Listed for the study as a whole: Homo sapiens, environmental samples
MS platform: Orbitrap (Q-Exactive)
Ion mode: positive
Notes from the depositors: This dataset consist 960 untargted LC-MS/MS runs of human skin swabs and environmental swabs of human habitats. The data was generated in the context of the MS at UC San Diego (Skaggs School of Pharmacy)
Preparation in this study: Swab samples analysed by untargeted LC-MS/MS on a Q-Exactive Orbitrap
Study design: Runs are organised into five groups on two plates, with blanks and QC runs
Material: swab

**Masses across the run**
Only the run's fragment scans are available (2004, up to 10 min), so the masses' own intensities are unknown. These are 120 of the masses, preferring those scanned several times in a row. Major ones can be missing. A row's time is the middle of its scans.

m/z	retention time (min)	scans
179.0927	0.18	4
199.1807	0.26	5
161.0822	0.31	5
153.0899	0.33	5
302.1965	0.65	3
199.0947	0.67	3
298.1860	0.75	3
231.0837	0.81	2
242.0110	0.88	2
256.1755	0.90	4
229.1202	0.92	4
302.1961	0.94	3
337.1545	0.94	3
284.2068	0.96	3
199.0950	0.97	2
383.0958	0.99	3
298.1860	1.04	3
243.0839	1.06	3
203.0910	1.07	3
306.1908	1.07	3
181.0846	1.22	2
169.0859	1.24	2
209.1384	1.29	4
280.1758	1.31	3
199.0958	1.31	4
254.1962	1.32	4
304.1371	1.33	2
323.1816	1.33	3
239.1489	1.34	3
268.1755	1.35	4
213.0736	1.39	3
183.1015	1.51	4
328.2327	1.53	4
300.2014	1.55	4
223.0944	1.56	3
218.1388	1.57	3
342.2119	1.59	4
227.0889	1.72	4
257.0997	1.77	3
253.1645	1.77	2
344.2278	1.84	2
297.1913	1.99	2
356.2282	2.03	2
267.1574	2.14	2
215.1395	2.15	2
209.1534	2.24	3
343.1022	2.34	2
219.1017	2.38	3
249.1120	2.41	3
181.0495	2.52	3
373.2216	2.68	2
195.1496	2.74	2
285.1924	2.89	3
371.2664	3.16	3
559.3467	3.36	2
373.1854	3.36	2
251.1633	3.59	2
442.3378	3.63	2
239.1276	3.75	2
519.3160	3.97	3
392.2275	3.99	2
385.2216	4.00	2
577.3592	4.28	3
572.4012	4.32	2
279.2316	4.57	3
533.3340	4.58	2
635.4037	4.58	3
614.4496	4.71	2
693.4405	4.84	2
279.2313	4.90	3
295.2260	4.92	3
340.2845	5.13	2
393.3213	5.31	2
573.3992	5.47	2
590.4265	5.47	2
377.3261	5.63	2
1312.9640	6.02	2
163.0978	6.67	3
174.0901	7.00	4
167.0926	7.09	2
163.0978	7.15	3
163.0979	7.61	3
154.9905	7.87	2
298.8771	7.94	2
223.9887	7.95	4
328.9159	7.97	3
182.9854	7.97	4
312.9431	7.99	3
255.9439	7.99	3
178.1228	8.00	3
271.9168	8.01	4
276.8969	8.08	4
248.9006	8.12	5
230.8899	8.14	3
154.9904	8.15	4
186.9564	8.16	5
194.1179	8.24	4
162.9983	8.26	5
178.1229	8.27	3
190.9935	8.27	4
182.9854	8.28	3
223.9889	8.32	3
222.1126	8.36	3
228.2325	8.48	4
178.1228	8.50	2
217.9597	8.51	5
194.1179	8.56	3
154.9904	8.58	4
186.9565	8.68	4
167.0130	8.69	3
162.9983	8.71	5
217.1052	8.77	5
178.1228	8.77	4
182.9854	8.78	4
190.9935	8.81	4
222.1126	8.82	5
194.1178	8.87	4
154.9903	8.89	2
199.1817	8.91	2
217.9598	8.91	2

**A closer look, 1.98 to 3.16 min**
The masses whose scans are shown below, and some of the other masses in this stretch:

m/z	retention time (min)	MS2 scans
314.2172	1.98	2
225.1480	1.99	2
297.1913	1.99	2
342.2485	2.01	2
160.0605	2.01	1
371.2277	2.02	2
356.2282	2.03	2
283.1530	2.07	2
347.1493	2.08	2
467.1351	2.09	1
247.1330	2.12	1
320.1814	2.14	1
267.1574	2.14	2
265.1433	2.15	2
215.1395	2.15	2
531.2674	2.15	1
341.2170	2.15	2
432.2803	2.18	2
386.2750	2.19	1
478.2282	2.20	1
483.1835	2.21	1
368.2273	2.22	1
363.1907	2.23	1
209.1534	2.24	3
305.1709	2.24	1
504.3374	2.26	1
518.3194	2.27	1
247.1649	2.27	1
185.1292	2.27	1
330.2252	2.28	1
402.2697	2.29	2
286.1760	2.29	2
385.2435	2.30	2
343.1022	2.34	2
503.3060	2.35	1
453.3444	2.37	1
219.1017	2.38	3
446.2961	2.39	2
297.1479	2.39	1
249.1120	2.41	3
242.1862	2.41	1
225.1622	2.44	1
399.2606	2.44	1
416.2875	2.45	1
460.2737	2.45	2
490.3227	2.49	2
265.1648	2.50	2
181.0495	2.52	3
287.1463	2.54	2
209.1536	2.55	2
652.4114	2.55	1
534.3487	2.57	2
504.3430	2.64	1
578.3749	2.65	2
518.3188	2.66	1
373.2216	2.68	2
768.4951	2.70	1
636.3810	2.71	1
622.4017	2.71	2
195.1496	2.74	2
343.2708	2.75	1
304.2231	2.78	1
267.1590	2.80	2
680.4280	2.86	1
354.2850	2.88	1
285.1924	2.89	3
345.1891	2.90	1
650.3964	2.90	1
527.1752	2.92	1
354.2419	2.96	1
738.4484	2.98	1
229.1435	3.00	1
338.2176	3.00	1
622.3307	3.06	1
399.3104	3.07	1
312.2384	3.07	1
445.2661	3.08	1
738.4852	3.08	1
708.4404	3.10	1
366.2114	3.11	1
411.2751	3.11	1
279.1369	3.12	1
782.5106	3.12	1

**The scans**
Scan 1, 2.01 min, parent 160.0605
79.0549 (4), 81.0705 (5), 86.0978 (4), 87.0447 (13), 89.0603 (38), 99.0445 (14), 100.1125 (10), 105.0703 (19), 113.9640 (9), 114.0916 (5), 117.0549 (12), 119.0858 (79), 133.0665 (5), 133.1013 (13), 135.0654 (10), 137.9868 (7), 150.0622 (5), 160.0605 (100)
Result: Ion formula probably C6H10NO4+. This spectrum alone may not be enough to confirm it.

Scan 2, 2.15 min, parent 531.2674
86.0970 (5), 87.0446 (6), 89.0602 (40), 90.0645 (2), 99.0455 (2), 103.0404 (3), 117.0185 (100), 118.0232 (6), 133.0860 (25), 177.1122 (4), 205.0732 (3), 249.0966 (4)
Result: Fragments with one fitting formula: 89.0602 C4H9O2+, 87.0446 C4H7O2+. Possible markers: 89.0602 (polyethylene glycol unit). No formula scored well. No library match.

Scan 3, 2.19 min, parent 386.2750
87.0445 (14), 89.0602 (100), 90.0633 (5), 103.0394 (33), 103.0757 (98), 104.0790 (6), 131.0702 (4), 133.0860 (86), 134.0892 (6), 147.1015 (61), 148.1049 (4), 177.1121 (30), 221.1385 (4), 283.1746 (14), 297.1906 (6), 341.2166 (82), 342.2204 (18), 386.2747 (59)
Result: Ion formula probably C17H40NO8+.
Assigned peaks:
m/z 386.2747 precursor
m/z 341.2166 C15H33O8+ loss of C2H7N
m/z 297.1906 C13H29O7+ loss of C4H11NO
m/z 283.1746 C12H27O7+
m/z 147.1015 C7H15O3+
m/z 103.0757 C5H11O2+
m/z 103.0394 C4H7O3+
m/z 89.0602 C4H9O2+
m/z 87.0445 C4H7O2+

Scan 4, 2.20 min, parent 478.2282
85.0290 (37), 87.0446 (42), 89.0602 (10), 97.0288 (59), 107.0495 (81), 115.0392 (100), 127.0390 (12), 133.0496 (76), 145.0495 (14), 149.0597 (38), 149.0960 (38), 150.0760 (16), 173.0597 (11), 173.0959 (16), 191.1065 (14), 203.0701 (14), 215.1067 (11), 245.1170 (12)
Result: C21H32O11, [M+NH4]+, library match (level 2). SMILES CC(CCc1ccc(O)cc1)OC1OC(COC2OCC(O)(CO)C2O)C(O)C(O)C1O A positional isomer or stereoisomer could give the same spectrum. Class: Lipids and lipid-like molecules / Fatty Acyls.
Assigned peaks:
m/z 245.1170 C15H17O3+
m/z 215.1067 C14H15O2+
m/z 203.0701 C12H11O3+
m/z 191.1065 C12H15O2+
m/z 173.0959 C12H13O+
m/z 173.0597 C11H9O2+
m/z 150.0760 C5H12NO4+
m/z 149.0960 C10H13O+
m/z 149.0597 C9H9O2+
m/z 145.0495 C6H9O4+
m/z 133.0496 C5H9O4+
m/z 127.0390 C6H7O3+
m/z 115.0392 C5H7O3+
m/z 107.0495 C7H7O+
m/z 97.0288 C5H5O2+
m/z 87.0446 C4H7O2+
m/z 85.0290 C4H5O2+

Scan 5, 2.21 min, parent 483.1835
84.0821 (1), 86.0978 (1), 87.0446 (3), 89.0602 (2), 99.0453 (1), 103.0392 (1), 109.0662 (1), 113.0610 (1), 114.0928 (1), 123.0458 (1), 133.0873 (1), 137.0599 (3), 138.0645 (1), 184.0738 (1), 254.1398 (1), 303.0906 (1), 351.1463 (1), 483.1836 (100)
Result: Elutes with scan 4, and together they fit one molecule, C21H32O11, as [M+NH4]+ there and [M+Na]+ here. From this scan alone: Fragments with one fitting formula: 103.0392 C4H7O3+, 89.0602 C4H9O2+, 87.0446 C4H7O2+. Possible markers: 89.0602 (polyethylene glycol unit). No formula scored well. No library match.

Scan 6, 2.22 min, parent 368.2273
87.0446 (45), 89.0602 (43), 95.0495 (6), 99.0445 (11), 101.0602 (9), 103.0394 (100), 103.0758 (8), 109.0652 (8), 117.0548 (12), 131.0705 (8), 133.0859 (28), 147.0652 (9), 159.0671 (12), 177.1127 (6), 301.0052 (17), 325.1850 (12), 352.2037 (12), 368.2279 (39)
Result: Ion formula probably C16H34NO8+. Another ion of the same compound would help confirm this.
Assigned peaks:
m/z 368.2279 precursor
m/z 325.1850 C14H29O8+ loss of C2H5N
m/z 147.0652 C6H11O4+
m/z 131.0705 C6H11O3+
m/z 117.0548 C5H9O3+
m/z 109.0652 C7H9O+
m/z 103.0758 C5H11O2+
m/z 103.0394 C4H7O3+
m/z 101.0602 C5H9O2+
m/z 99.0445 C5H7O2+
m/z 95.0495 C6H7O+
m/z 89.0602 C4H9O2+
m/z 87.0446 C4H7O2+

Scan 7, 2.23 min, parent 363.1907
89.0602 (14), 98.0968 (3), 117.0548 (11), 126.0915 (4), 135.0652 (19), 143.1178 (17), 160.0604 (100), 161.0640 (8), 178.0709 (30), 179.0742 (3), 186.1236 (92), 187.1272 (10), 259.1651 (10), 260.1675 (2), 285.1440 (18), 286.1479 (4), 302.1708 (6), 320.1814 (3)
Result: Precursor loses C6H6 to 285.1440. Fragments with one fitting formula: 117.0548 C5H9O3+, 89.0602 C4H9O2+. No formula scored well. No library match.

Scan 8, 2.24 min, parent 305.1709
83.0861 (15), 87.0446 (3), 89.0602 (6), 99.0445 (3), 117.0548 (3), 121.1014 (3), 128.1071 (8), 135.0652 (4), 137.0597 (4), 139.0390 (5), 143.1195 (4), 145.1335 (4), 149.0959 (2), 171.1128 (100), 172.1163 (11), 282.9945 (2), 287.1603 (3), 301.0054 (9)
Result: Ion formula probably C13H25N2O6+.
Assigned peaks:
m/z 171.1128 C8H15N2O2+
m/z 139.0390 C7H7O3+
m/z 135.0652 C5H11O4+
m/z 128.1071 C7H14NO+
m/z 89.0602 C4H9O2+
m/z 83.0861 C6H11+

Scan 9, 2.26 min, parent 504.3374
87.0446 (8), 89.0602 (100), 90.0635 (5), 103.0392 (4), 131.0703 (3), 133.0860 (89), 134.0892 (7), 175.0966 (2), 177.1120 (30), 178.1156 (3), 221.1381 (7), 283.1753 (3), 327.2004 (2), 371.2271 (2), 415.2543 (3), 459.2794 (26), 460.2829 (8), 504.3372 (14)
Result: [M+NH4]+ of C22H46O11; best candidate, uncertain: CCOCCOCCOCCOCCOCCOCCOCCOCCOCCOCCO. Class: Organooxygen compounds.
Assigned peaks:
m/z 504.3372 precursor
m/z 459.2794 C20H43O11+ loss of C2H7N
m/z 221.1381 C10H21O5+
m/z 103.0392 C4H7O3+
m/z 89.0602 C4H9O2+
m/z 87.0446 C4H7O2+
Ranked candidates for C22H46O11 [M+NH4]+:
64% CCOCCOCCOCCOCCOCCOCCOCCOCCOCCOCCO
3% OCCOCCOCCOCCOCCCCOCCOCCOCCOCCOCCO
33% other

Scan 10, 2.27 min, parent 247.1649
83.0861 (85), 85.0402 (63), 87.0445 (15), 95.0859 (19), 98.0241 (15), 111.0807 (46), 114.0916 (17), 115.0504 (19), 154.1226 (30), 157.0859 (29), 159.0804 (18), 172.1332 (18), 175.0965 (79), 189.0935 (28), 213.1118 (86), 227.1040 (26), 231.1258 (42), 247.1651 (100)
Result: Precursor loses C2H5NO2 to 172.1332. Fragments with one fitting formula: 115.0504 C4H7N2O2+, 95.0859 C7H11+, 87.0445 C4H7O2+, 85.0402 C3H5N2O+, 83.0861 C6H11+. Ranked ion formulas (unconfirmed): C11H23N2O4+, score 0.16. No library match.

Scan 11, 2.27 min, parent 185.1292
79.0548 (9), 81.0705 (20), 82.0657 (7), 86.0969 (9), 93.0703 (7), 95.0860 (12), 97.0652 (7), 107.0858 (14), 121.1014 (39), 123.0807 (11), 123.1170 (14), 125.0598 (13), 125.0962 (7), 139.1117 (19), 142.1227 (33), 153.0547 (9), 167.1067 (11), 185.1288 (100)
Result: Ion formula probably C9H17N2O2+. This spectrum alone may not be enough to confirm it.
Assigned peaks:
m/z 185.1288 precursor
m/z 142.1227 C8H16NO+ loss of HNCO
m/z 125.0962 C8H13O+ loss of CH4N2O
m/z 125.0598 C7H9O2+ loss of C2H8N2
m/z 123.0807 C8H11O+ loss of CH6N2O
m/z 107.0858 C8H11+ loss of CH6N2O2
m/z 97.0652 C6H9O+ loss of C3H8N2O
m/z 95.0860 C7H11+ loss of C2H6N2O2
m/z 93.0703 C7H9+ loss of C2H8N2O2
m/z 86.0969 C5H12N+ loss of C4H5NO2
m/z 82.0657 C5H8N+
m/z 81.0705 C6H9+
m/z 79.0548 C6H7+

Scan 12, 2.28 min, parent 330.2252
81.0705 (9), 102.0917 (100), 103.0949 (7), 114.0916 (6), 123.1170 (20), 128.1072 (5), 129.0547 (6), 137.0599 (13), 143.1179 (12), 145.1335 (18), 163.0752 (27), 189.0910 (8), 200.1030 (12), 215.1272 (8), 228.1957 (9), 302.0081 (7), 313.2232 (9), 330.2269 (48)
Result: Ion formula probably C17H32NO5+. This scan alone may not settle the call.
Assigned peaks:
m/z 330.2269 precursor
m/z 228.1957 C13H26NO2+
m/z 215.1272 C11H19O4+
m/z 163.0752 C10H11O2+
m/z 137.0599 C8H9O2+
m/z 129.0547 C6H9O3+
m/z 128.1072 C7H14NO+
m/z 123.1170 C9H15+
m/z 114.0916 C6H12NO+
m/z 102.0917 C5H12NO+
m/z 81.0705 C6H9+
Ranked candidates for C17H31NO5 [M+H]+:
14% CCOC(=O)CCC(=O)OC1CC(C)(C)N(CCO)C(C)(C)C1 (in silico)
86% other

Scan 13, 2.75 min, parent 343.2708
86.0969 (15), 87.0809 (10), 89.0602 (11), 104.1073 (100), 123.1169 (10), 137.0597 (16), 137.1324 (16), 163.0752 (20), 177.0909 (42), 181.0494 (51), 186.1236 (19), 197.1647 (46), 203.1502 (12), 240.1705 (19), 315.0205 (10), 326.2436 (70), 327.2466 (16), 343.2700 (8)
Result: Fragments with one fitting formula: 137.1324 C10H17+, 123.1169 C9H15+, 104.1073 C5H14NO+, 89.0602 C4H9O2+, 87.0809 C5H11O+, 86.0969 C5H12N+. Possible markers: 104.1073 (choline), 86.0969 (leucine or isoleucine immonium). No formula scored well. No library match.

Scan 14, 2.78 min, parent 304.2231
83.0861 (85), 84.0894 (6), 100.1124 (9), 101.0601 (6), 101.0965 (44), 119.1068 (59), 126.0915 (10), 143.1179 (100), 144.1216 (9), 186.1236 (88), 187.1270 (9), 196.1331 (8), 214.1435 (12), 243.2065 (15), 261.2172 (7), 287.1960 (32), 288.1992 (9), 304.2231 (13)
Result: Likely formula C14H29N3O4 ([M+H]+, ion C14H30N3O4+).
Assigned peaks:
m/z 304.2231 precursor
m/z 287.1960 C14H27N2O4+ loss of NH3
m/z 261.2172 C13H29N2O3+ loss of HNCO
m/z 243.2065 C13H27N2O2+ loss of CH3NO2
m/z 214.1435 C11H20NO3+ loss of C3H10N2O
m/z 196.1331 C11H18NO2+
m/z 186.1236 C8H16N3O2+
m/z 143.1179 C7H15N2O+
m/z 126.0915 C7H12NO+
m/z 119.1068 C6H15O2+
m/z 101.0965 C6H13O+
m/z 101.0601 C5H9O2+
m/z 100.1124 C6H14N+
m/z 83.0861 C6H11+

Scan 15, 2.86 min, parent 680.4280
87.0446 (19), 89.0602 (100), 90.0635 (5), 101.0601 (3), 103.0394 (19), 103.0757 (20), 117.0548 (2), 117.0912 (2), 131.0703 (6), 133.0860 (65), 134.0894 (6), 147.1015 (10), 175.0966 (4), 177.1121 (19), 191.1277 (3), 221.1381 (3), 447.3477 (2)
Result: Fragments with one fitting formula: 103.0757 C5H11O2+, 103.0394 C4H7O3+, 89.0602 C4H9O2+, 87.0446 C4H7O2+. Possible markers: 89.0602 (polyethylene glycol unit). Ranked ion formulas (unconfirmed): C37H63NO8P+, score 0.46. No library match.

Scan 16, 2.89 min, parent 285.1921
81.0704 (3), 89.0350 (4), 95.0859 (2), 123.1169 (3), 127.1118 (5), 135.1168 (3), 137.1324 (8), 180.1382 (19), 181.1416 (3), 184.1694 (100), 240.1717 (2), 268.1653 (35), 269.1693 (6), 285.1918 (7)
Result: C13H25N4O3+ fits the precursor's mass; [M+H]+ of C13H24N4O3. Structure not assigned.
Assigned peaks:
m/z 285.1918 precursor
m/z 268.1653 C13H22N3O3+ loss of NH3
m/z 184.1694 C11H22NO+
m/z 180.1382 C11H18NO+
m/z 137.1324 C10H17+
m/z 127.1118 C8H15O+

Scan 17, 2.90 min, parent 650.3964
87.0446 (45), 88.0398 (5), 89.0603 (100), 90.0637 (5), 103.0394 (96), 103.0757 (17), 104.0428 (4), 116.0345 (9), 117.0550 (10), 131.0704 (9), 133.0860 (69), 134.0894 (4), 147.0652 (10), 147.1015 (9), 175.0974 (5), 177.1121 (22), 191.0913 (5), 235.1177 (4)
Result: Likely formula C28H56O15 ([M+NH4]+, ion C28H60NO15+). Class: Carboxylic acids and derivatives.
Assigned peaks:
m/z 235.1177 C10H19O6+
m/z 191.0913 C8H15O5+
m/z 175.0974 C8H15O4+
m/z 147.1015 C7H15O3+
m/z 147.0652 C6H11O4+
m/z 131.0704 C6H11O3+
m/z 117.0550 C5H9O3+
m/z 103.0757 C5H11O2+
m/z 103.0394 C4H7O3+
m/z 89.0603 C4H9O2+
m/z 87.0446 C4H7O2+
Ranked candidates for C28H56O15 [M+NH4]+:
6% CCOC(=O)COCCOCCOCCOCCOCCOCCOCCOCCOCCOCCOCCOCCO (in silico)
4% COC(=O)CCOCCOCCOCCOCCOCCOCCOCCOCCOCCOCCOCCOCCO
90% other

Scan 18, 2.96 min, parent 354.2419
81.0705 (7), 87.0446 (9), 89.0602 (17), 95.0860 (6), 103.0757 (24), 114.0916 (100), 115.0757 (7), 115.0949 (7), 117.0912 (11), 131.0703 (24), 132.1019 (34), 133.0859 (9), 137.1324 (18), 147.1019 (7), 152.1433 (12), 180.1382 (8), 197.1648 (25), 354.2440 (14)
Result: Fragments with one fitting formula: 152.1433 C10H18N+, 137.1324 C10H17+, 95.0860 C7H11+, 89.0602 C4H9O2+, 87.0446 C4H7O2+, 81.0705 C6H9+. Possible markers: 89.0602 (polyethylene glycol unit). Ranked ion formulas (unconfirmed): C23H32NO2+, score 0.49; C16H37NO5P+, score 0.12. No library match.

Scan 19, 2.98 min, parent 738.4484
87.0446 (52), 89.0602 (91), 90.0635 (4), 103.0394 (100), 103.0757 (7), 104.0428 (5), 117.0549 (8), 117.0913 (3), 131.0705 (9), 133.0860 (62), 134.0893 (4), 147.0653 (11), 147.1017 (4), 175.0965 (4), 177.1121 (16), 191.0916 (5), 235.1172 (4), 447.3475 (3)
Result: Likely formula C32H64O17 ([M+NH4]+, ion C32H68NO17+).
Assigned peaks:
m/z 235.1172 C10H19O6+
m/z 191.0916 C8H15O5+
m/z 175.0965 C8H15O4+
m/z 147.1017 C7H15O3+
m/z 147.0653 C6H11O4+
m/z 131.0705 C6H11O3+
m/z 117.0549 C5H9O3+
m/z 103.0757 C5H11O2+
m/z 103.0394 C4H7O3+
m/z 89.0602 C4H9O2+
m/z 87.0446 C4H7O2+
Ranked candidates for C32H64O17 [M+NH4]+:
7% CC(C)(C)OC(=O)COCCOCCOCCOCCOCCOCCOCCOCCOCCOCCOCCOCCOCCOO (in silico)
4% CC(=O)OCCOCCOCCOCCOCCOCCOCCOCCOCCOCCOCCOCCOCCOCCOCCO
89% other

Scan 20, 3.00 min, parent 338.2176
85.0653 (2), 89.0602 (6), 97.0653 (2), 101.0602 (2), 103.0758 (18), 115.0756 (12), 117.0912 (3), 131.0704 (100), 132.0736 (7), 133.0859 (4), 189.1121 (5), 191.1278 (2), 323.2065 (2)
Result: Likely formula C15H28O7 ([M+NH4]+, ion C15H32NO7+).
Assigned peaks:
m/z 189.1121 C9H17O4+
m/z 131.0704 C6H11O3+
m/z 115.0756 C6H11O2+
m/z 103.0758 C5H11O2+
m/z 89.0602 C4H9O2+

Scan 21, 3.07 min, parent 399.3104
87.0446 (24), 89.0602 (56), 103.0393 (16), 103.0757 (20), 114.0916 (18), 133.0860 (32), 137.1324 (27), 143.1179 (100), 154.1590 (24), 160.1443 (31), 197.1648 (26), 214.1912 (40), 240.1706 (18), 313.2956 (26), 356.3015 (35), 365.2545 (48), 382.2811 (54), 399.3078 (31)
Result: Fragments with one fitting formula: 160.1443 C7H18N3O+, 154.1590 C10H20N+, 137.1324 C10H17+, 103.0393 C4H7O3+, 89.0602 C4H9O2+, 87.0446 C4H7O2+. Possible markers: 89.0602 (polyethylene glycol unit). No formula scored well. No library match.

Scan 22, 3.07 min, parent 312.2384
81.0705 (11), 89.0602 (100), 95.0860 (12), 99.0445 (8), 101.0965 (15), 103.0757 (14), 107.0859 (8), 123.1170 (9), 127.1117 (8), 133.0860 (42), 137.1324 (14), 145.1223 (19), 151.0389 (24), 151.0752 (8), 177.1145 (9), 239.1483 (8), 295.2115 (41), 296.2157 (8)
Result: Likely formula C14H30O6 ([M+NH4]+, ion C14H34NO6+).
Assigned peaks:
m/z 295.2115 C14H31O6+ loss of NH3
m/z 239.1483 C10H23O6+ loss of C4H11N
m/z 151.0752 C9H11O2+
m/z 145.1223 C8H17O2+
m/z 137.1324 C10H17+
m/z 127.1117 C8H15O+
m/z 123.1170 C9H15+
m/z 107.0859 C8H11+
m/z 103.0757 C5H11O2+
m/z 101.0965 C6H13O+
m/z 99.0445 C5H7O2+
m/z 95.0860 C7H11+
m/z 89.0602 C4H9O2+
m/z 81.0705 C6H9+
Ranked candidates for C14H30O6 [M+NH4]+:
37% 2-[2-[2-[2-(2-butoxyethoxy)ethoxy]ethoxy]ethoxy]ethanol, CCCCOCCOCCOCCOCCOCCO
63% other

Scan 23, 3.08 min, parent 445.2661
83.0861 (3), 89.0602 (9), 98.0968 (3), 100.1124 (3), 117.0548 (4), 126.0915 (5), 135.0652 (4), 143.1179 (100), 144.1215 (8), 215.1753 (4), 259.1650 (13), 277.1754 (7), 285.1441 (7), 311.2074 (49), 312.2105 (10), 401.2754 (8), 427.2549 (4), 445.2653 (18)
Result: Fragments with one fitting formula: 89.0602 C4H9O2+. Ranked ion formulas (unconfirmed): C20H37N4O7+, score 0.37. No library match.

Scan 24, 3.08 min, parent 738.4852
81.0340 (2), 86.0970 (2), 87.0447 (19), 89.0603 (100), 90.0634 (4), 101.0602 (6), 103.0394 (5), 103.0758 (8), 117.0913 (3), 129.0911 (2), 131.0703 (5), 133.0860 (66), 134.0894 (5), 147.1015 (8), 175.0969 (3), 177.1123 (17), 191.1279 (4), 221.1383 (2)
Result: Likely formula C33H68O16 ([M+NH4]+, ion C33H72NO16+). Class: Organooxygen compounds.
Assigned peaks:
m/z 191.1279 C9H19O4+
m/z 147.1015 C7H15O3+
m/z 131.0703 C6H11O3+
m/z 103.0758 C5H11O2+
m/z 103.0394 C4H7O3+
m/z 101.0602 C5H9O2+
m/z 89.0603 C4H9O2+
m/z 87.0447 C4H7O2+
Ranked candidates for C33H68O16 [M+NH4]+:
20% CCCOCCOCCOCCOCCOCCOCCOCCOCCOCCOCCOCCOCCOCCOCCOCCO
80% other

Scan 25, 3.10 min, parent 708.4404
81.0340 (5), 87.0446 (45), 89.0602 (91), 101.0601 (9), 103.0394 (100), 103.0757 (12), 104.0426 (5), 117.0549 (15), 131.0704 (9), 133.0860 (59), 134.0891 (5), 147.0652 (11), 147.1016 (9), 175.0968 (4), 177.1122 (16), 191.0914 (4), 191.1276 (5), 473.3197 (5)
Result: Likely formula C31H62O16 ([M+NH4]+, ion C31H66NO16+).
Assigned peaks:
m/z 191.1276 C9H19O4+
m/z 191.0914 C8H15O5+
m/z 175.0968 C8H15O4+
m/z 147.1016 C7H15O3+
m/z 147.0652 C6H11O4+
m/z 131.0704 C6H11O3+
m/z 117.0549 C5H9O3+
m/z 103.0757 C5H11O2+
m/z 103.0394 C4H7O3+
m/z 101.0601 C5H9O2+
m/z 89.0602 C4H9O2+
m/z 87.0446 C4H7O2+
m/z 81.0340 C5H5O+

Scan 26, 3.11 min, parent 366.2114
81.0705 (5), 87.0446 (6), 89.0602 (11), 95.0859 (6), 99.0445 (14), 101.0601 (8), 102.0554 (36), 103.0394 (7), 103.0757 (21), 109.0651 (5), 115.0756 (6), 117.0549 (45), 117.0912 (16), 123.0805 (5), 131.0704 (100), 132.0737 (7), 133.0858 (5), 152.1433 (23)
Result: Ranked ion formulas (unconfirmed): C16H32NO8+, score 0.73. Under C16H32NO8+: fragments: 152.1433 C10H18N+, 131.0704 C6H11O3+, 123.0805 C8H11O+, 117.0912 C6H13O2+, 117.0549 C5H9O3+, 115.0756 C6H11O2+, 109.0651 C7H9O+, 103.0757 C5H11O2+, 103.0394 C4H7O3+, 101.0601 C5H9O2+, 99.0445 C5H7O2+, 95.0859 C7H11+, 89.0602 C4H9O2+, 87.0446 C4H7O2+, 81.0705 C6H9+. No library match.

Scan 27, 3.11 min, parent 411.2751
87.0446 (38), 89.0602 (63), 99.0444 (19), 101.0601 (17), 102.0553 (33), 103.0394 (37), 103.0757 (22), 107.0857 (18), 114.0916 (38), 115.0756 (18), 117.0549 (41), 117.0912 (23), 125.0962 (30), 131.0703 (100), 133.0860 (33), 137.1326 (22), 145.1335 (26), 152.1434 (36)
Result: Fragments with one fitting formula: 152.1434 C10H18N+, 137.1326 C10H17+, 117.0549 C5H9O3+, 107.0857 C8H11+, 103.0394 C4H7O3+, 102.0553 C4H8NO2+, 99.0444 C5H7O2+, 89.0602 C4H9O2+, 87.0446 C4H7O2+. Possible markers: 89.0602 (polyethylene glycol unit). No formula scored well. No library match.

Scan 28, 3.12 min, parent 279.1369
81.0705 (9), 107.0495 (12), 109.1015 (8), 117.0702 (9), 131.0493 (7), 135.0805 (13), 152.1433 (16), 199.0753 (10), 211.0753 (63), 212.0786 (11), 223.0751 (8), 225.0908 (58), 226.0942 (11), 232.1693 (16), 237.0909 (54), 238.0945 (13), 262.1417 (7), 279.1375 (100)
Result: Tentatively Oc1ccc2cc1Oc1ccc(cc1)CCC=CC=CC2 or a related isomer (C19H18O2, [M+H]+).
Assigned peaks:
m/z 279.1375 precursor
m/z 237.0909 C16H13O2+ loss of C3H6
m/z 225.0908 C15H13O2+ loss of C4H6
m/z 223.0751 C15H11O2+ loss of C4H8
m/z 211.0753 C14H11O2+ loss of C5H8
m/z 199.0753 C13H11O2+ loss of C6H8
m/z 135.0805 C9H11O+
m/z 131.0493 C9H7O+
m/z 117.0702 C9H9+
m/z 109.1015 C8H13+
m/z 107.0495 C7H7O+
m/z 81.0705 C6H9+
Ranked candidates for C19H18O2 [M+H]+:
41% Oc1ccc2cc1Oc1ccc(cc1)CCC=CC=CC2
3% Oc1ccc2cc1-c1cc(ccc1O)CCC=CC=CC2
56% other

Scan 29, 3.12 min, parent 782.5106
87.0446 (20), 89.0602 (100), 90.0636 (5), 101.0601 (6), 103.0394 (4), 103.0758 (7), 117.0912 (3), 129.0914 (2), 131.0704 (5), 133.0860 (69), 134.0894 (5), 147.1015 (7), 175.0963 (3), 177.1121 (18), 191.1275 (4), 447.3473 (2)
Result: Ion formula probably C35H76NO17+.
Assigned peaks:
m/z 147.1015 C7H15O3+
m/z 131.0704 C6H11O3+
m/z 103.0758 C5H11O2+
m/z 101.0601 C5H9O2+
m/z 89.0602 C4H9O2+
m/z 87.0446 C4H7O2+

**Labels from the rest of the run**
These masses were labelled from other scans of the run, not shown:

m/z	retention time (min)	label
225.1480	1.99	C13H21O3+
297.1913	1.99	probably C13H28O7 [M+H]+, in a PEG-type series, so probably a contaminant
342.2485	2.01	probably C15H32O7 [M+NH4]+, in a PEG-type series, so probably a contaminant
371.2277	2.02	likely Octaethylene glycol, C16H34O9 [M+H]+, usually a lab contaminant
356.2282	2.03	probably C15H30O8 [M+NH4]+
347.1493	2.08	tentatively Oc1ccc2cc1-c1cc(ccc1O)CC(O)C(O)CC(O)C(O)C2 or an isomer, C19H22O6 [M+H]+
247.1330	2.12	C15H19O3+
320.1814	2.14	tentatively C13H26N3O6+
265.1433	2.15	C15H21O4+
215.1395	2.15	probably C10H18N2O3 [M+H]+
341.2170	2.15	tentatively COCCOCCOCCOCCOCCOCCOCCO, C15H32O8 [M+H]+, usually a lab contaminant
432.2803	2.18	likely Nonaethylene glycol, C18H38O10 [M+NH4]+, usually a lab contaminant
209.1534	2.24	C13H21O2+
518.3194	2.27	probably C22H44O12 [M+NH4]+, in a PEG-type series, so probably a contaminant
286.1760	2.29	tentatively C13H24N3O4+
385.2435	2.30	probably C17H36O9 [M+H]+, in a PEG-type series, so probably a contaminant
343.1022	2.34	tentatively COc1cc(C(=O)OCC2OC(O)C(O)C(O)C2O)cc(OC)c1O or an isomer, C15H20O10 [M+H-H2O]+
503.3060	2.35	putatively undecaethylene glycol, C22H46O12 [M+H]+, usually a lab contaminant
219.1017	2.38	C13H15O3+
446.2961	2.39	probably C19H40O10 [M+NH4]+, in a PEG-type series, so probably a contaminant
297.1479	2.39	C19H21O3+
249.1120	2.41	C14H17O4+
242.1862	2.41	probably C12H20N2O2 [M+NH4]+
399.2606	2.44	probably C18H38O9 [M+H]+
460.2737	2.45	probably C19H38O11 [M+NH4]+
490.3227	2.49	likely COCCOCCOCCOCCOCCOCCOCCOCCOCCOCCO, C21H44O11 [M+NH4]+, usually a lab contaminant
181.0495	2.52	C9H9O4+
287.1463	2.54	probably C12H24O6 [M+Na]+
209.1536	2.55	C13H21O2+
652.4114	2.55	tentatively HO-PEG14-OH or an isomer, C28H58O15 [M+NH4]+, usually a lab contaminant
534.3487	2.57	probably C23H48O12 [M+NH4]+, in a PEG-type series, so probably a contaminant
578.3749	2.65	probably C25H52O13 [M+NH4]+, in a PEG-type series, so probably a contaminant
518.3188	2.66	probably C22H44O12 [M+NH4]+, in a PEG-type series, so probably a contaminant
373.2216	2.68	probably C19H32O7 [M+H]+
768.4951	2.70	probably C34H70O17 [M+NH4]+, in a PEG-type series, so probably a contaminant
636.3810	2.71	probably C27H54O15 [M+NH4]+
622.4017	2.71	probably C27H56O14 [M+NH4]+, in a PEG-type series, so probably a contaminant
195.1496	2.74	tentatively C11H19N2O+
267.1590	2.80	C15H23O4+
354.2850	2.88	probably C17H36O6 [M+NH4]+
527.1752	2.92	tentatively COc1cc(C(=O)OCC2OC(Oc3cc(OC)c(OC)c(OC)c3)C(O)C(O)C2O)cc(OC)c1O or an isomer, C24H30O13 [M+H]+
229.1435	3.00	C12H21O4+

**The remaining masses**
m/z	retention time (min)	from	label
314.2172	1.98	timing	probably [M+NH4]+ of the molecule that gives 297.1913 (C13H28O7), in a PEG-type series, so probably a contaminant
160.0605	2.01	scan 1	tentatively C6H10NO4+
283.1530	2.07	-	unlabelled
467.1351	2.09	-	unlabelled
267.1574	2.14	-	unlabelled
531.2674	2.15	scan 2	unlabelled
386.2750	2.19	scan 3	tentatively C17H40NO8+, in a PEG-type series, so probably a contaminant
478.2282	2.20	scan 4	putatively CC(CCc1ccc(O)cc1)OC1OC(COC2OCC(O)(CO)C2O)C(O)C(O)C1O or an isomer, C21H32O11 [M+NH4]+
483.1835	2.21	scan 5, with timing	probably [M+Na]+ of the molecule that gives 478.2282 (C21H32O11)
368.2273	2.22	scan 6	tentatively C16H34NO8+
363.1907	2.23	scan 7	unlabelled
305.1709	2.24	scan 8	tentatively C13H25N2O6+
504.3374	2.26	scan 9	tentatively CCOCCOCCOCCOCCOCCOCCOCCOCCOCCOCCO, C22H46O11 [M+NH4]+, usually a lab contaminant
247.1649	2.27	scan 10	unlabelled
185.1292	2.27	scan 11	tentatively C9H17N2O2+
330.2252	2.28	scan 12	tentatively C17H32NO5+
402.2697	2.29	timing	probably [M+NH4]+ of the molecule that gives 385.2435 (C17H36O9), in a PEG-type series, so probably a contaminant
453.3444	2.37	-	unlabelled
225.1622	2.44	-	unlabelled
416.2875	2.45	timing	probably [M+NH4]+ of the molecule that gives 399.2606 (C18H38O9)
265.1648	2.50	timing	probably [M+H]+ of the molecule that gives 287.1463 (C12H24O6)
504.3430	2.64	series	probably an ethoxylated polymer, in a series with steps of C2H4O
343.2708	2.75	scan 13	unlabelled
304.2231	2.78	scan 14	probably C14H29N3O4 [M+H]+
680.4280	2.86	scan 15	unlabelled
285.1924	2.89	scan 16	probably C13H24N4O3 [M+H]+
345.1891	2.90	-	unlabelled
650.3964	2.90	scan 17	probably C28H56O15 [M+NH4]+, in a PEG-type series, so probably a contaminant
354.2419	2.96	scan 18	unlabelled
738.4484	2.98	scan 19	probably C32H64O17 [M+NH4]+
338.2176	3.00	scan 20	probably C15H28O7 [M+NH4]+
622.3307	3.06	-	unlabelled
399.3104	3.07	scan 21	unlabelled
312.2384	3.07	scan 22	probably C14H30O6 [M+NH4]+, in a PEG-type series, so probably a contaminant
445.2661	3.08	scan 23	unlabelled
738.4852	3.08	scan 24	probably C33H68O16 [M+NH4]+
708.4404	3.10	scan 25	probably C31H62O16 [M+NH4]+
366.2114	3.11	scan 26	unlabelled
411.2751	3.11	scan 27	unlabelled
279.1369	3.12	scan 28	tentatively Oc1ccc2cc1Oc1ccc(cc1)CCC=CC=CC2 or an isomer, C19H18O2 [M+H]+
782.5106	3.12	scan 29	tentatively C35H76NO17+

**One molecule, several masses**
- At 1.99 min, 2 masses probably come from one molecule, C13H28O7, in a PEG-type series, so probably a contaminant: 297.1913 [M+H]+ and 314.2172 [M+NH4]+.
- At 2.20 min, 2 masses probably come from one molecule, putatively CC(CCc1ccc(O)cc1)OC1OC(COC2OCC(O)(CO)C2O)C(O)C(O)C1O or an isomer (C21H32O11): 478.2282 [M+NH4]+ and 483.1835 [M+Na]+.
- At 2.30 min, 2 masses probably come from one molecule, C17H36O9, in a PEG-type series, so probably a contaminant: 385.2435 [M+H]+ and 402.2697 [M+NH4]+.
- At 2.44 min, 2 masses probably come from one molecule, C18H38O9: 399.2606 [M+H]+ and 416.2875 [M+NH4]+.
- At 2.54 min, 2 masses probably come from one molecule, C12H24O6: 287.1463 [M+Na]+ and 265.1648 [M+H]+.